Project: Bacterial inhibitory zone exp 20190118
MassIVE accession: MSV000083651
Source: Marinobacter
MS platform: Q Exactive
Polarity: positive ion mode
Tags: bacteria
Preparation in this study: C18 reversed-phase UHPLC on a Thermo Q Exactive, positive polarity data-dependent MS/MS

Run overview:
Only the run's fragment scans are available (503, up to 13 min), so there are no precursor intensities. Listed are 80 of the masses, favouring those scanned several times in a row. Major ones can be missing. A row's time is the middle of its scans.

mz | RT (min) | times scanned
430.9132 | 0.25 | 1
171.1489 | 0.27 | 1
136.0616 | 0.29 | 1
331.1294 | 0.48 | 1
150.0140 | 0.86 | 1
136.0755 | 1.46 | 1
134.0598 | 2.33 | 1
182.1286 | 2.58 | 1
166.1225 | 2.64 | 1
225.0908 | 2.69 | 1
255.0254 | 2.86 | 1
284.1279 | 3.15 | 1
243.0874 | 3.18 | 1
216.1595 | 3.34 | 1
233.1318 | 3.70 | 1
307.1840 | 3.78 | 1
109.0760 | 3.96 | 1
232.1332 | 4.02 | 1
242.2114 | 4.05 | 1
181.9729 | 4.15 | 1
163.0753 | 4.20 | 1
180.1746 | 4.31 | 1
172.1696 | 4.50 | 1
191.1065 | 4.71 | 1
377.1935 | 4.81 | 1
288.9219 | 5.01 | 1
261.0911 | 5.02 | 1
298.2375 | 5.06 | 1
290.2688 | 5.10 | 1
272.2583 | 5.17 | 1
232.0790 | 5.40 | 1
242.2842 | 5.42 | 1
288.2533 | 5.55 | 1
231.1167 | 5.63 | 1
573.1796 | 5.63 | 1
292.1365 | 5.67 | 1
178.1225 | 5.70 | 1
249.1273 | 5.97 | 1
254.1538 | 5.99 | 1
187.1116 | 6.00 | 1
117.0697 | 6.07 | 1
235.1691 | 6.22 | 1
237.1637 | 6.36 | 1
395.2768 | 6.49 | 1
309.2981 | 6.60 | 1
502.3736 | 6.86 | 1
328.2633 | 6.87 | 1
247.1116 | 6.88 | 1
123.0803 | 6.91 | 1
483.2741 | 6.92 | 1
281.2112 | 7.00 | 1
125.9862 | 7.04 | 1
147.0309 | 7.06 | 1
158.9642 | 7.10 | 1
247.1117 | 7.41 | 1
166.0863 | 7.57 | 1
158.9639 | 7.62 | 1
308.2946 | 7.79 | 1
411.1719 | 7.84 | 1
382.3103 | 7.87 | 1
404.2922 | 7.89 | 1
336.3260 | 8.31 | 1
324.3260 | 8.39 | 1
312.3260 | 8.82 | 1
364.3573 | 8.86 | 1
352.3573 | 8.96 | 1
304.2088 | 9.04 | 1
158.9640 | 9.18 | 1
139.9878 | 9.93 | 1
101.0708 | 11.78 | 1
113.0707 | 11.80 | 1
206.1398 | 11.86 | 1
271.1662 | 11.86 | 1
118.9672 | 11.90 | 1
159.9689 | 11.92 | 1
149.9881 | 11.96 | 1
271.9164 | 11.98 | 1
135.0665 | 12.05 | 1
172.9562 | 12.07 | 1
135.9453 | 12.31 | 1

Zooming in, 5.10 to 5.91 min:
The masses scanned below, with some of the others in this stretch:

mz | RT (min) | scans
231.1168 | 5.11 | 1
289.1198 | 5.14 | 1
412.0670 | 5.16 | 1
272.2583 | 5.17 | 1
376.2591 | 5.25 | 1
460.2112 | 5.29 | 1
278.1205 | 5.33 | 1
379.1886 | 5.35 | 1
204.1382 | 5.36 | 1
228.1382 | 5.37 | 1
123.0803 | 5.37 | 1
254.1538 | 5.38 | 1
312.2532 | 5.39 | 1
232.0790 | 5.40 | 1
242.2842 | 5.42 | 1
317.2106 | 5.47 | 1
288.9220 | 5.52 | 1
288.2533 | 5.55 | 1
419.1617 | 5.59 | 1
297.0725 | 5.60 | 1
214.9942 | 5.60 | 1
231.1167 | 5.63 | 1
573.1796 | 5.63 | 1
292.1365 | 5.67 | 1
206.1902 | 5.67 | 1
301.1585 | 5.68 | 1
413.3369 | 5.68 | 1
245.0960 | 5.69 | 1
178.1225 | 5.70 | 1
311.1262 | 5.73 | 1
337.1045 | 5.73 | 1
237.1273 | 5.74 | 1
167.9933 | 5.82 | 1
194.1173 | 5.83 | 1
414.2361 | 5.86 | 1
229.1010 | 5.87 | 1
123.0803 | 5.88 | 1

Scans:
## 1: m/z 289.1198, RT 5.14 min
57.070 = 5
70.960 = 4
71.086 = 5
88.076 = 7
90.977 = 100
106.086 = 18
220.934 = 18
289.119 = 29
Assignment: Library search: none. No confident formula. By mass alone: 106.086 C4H12NO2+, 88.076 C4H10NO+, 57.070 C4H9+.

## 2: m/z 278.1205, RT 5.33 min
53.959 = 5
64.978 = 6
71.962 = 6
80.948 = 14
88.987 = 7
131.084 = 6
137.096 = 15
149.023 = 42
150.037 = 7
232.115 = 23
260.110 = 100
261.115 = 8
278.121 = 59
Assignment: C15H20NO2S+; most likely C15H19NO2S as [M+H]+. No structure assigned. A better scan would help confirm this.
Possible structures for C15H19NO2S [M+H]+ (probability):
  O=C(O)CCCCCCCc1nc2ccccc2s1 (in silico): 0.16
  something else: 0.84
Assigned peaks:
  278.121 C15H20NO2S+ (precursor)
  260.110 C15H18NOS+ (H2O lost)
  232.115 C14H18NS+ (CH2O2 lost)
  150.037 C8H8NS+
  137.096 C9H13O+

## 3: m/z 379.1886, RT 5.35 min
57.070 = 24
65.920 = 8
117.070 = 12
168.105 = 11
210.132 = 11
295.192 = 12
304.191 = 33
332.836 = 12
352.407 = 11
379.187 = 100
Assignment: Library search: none. No confident formula. By mass alone: 117.070 C9H9+, 57.070 C4H9+.

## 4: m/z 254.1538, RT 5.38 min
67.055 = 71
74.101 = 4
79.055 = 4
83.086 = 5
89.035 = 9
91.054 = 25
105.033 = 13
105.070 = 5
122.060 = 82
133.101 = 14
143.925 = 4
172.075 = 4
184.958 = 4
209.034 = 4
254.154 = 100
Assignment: Tentatively N-(2-methyl-1-phenylpropan-2-yl)benzamide, CC(C)(Cc1ccccc1)NC(=O)c1ccccc1 (C17H19NO, [M+H]+). Likely class: Benzene and substituted derivatives.
Possible structures for C17H19NO [M+H]+ (probability):
  N-(2-methyl-1-phenylpropan-2-yl)benzamide, CC(C)(Cc1ccccc1)NC(=O)c1ccccc1: 0.56
  something else: 0.44
Assigned peaks:
  254.154 C17H20NO+ (precursor)
  133.101 C10H13+
  122.060 C7H8NO+
  105.070 C8H9+
  105.033 C7H5O+
  91.054 C7H7+
  83.086 C6H11+
  79.055 C6H7+
  67.055 C5H7+

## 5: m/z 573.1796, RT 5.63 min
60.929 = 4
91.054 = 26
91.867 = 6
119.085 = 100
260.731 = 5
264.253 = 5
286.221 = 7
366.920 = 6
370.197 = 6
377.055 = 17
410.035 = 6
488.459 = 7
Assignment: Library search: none. No confident formula. By mass alone: 119.085 C9H11+, 91.054 C7H7+. Commonly read as 91.054 (benzyl or tropylium), though other structures fit.

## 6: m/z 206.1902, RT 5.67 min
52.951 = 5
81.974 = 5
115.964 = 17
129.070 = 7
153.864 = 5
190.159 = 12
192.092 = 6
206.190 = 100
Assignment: Ion formula probably C14H24N+. A better scan would help confirm this.

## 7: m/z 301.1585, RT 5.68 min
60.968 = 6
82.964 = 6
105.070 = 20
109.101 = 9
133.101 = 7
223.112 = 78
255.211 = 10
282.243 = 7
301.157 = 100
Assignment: C22H21O+; most likely C22H20O as [M+H]+. No structure assigned. A better scan would help confirm this.
Assigned peaks:
  301.157 C22H21O+ (precursor)
  223.112 C16H15O+ (C6H6 lost)
  133.101 C10H13+
  109.101 C8H13+
  105.070 C8H9+

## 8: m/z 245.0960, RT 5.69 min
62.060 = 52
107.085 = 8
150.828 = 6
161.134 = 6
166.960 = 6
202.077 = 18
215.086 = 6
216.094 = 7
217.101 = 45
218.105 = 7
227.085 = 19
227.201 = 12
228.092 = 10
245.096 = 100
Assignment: C18H13O+; most likely C18H12O as [M+H]+. No structure assigned.

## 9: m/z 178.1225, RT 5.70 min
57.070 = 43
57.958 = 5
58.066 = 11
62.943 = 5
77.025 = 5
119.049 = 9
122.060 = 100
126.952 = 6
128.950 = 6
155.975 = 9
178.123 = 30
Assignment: Tentatively n-tert-butyl-alpha-phenylnitrone, CC(C)(C)[N+]([O-])=Cc1ccccc1 (C11H15NO, [M+H]+).
Possible structures for C11H15NO [M+H]+ (probability):
  n-tert-butyl-alpha-phenylnitrone, CC(C)(C)[N+]([O-])=Cc1ccccc1: 0.57
  something else: 0.43
Assigned peaks:
  178.123 C11H16NO+ (precursor)
  122.060 C7H8NO+ (C4H8 lost)
  119.049 C8H7O+ (C3H9N lost)
  58.066 C3H8N+
  57.070 C4H9+

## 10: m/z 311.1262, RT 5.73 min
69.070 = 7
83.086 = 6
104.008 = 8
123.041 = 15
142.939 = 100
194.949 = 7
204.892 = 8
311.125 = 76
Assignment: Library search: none. No confident formula. By mass alone: 83.086 C6H11+, 69.070 C5H9+.

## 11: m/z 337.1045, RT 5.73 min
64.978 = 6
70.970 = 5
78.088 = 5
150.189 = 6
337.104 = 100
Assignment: Ion formula probably C18H18NaO5+. A better scan would help confirm this.

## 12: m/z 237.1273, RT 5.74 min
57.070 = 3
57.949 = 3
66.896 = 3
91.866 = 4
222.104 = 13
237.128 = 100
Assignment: C17H17O+; most likely C17H16O as [M+H]+. No structure assigned.
Possible structures for C17H16O [M+H]+ (probability):
  7-methoxy-1,4-dimethylphenanthrene, COc1ccc2c(ccc3c(C)ccc(C)c32)c1: 0.14
  something else: 0.86
Assigned peaks:
  237.128 C17H17O+ (precursor)
  222.104 C16H14O+•
  57.070 C4H9+

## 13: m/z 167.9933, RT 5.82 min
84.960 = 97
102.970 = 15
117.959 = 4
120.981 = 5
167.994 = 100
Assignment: Likely inorganic or metal-containing ion.

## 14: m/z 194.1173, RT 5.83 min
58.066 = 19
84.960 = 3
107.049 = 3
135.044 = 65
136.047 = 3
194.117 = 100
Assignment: Tentatively (4-carboxyphenyl)methyl-trimethylazanium, C[N+](C)(C)Cc1ccc(C(=O)O)cc1 (C11H16NO2, [M]+).
Possible structures for C11H16NO2 [M]+ (probability):
  (4-carboxyphenyl)methyl-trimethylazanium, C[N+](C)(C)Cc1ccc(C(=O)O)cc1: 0.58
  (3-carboxyphenyl)methyl-trimethylazanium, C[N+](C)(C)Cc1cccc(C(=O)O)c1: 0.06
  something else: 0.36
Assigned peaks:
  194.117 C11H16NO2+ (precursor)
  135.044 C8H7O2+ (C3H9N lost)
  107.049 C7H7O+ (C4H9NO lost)
  58.066 C3H8N+

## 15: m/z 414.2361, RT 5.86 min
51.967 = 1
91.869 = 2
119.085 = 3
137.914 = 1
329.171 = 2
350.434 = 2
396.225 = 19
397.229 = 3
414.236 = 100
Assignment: C21H33N3NaO4+; most likely C21H33N3O4 as [M+Na]+. No structure assigned. Another ion of the same compound would help confirm this.
Assigned peaks:
  414.236 C21H33N3NaO4+ (precursor)
  396.225 C21H31N3NaO3+ (H2O lost)
  119.085 C9H11+

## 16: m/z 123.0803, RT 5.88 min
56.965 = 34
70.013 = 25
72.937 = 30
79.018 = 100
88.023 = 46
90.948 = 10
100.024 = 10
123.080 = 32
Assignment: C8H11O+; most likely C8H10O as [M+H]+. No structure assigned. Some main peaks are unassigned, so the spectrum may be mixed.

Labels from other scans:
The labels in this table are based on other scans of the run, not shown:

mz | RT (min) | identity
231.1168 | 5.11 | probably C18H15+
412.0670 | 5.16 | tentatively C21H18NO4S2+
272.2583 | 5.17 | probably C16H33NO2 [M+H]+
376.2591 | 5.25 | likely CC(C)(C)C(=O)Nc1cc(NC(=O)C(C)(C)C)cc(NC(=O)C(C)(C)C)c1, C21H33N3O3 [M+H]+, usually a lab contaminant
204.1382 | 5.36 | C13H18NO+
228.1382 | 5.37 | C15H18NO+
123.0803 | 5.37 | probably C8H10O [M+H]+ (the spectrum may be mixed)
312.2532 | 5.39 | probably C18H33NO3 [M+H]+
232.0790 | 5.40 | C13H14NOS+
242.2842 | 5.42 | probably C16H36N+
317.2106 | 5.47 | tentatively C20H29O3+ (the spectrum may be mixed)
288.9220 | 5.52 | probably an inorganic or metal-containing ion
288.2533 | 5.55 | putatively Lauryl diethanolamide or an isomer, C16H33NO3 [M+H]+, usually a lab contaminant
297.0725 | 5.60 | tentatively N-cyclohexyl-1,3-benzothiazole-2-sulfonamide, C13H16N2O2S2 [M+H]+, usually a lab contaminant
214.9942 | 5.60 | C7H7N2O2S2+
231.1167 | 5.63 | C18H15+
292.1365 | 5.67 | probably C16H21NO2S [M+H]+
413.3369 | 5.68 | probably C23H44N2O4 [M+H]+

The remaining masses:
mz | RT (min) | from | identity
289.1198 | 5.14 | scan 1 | unknown
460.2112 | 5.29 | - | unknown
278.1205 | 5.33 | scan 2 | probably C15H19NO2S [M+H]+
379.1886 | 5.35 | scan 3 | unknown
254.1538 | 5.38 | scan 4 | tentatively N-(2-methyl-1-phenylpropan-2-yl)benzamide, C17H19NO [M+H]+
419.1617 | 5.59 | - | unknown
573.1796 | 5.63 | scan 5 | unknown
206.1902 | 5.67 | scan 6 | tentatively C14H24N+
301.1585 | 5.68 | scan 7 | probably C22H20O [M+H]+
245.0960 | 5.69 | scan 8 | probably C18H12O [M+H]+
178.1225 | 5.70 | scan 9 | tentatively n-tert-butyl-alpha-phenylnitrone, C11H15NO [M+H]+
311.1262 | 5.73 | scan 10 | unknown
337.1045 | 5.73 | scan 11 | tentatively C18H18NaO5+
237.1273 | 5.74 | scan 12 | probably C17H16O [M+H]+
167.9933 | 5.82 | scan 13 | probably an inorganic or metal-containing ion
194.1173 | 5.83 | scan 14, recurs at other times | tentatively (4-carboxyphenyl)methyl-trimethylazanium, C11H16NO2 [M]+, usually a lab contaminant (perhaps background, or a peak's tail)
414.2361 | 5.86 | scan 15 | probably C21H33N3O4 [M+Na]+
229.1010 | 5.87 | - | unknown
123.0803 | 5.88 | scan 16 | probably C8H10O [M+H]+ (the spectrum may be mixed)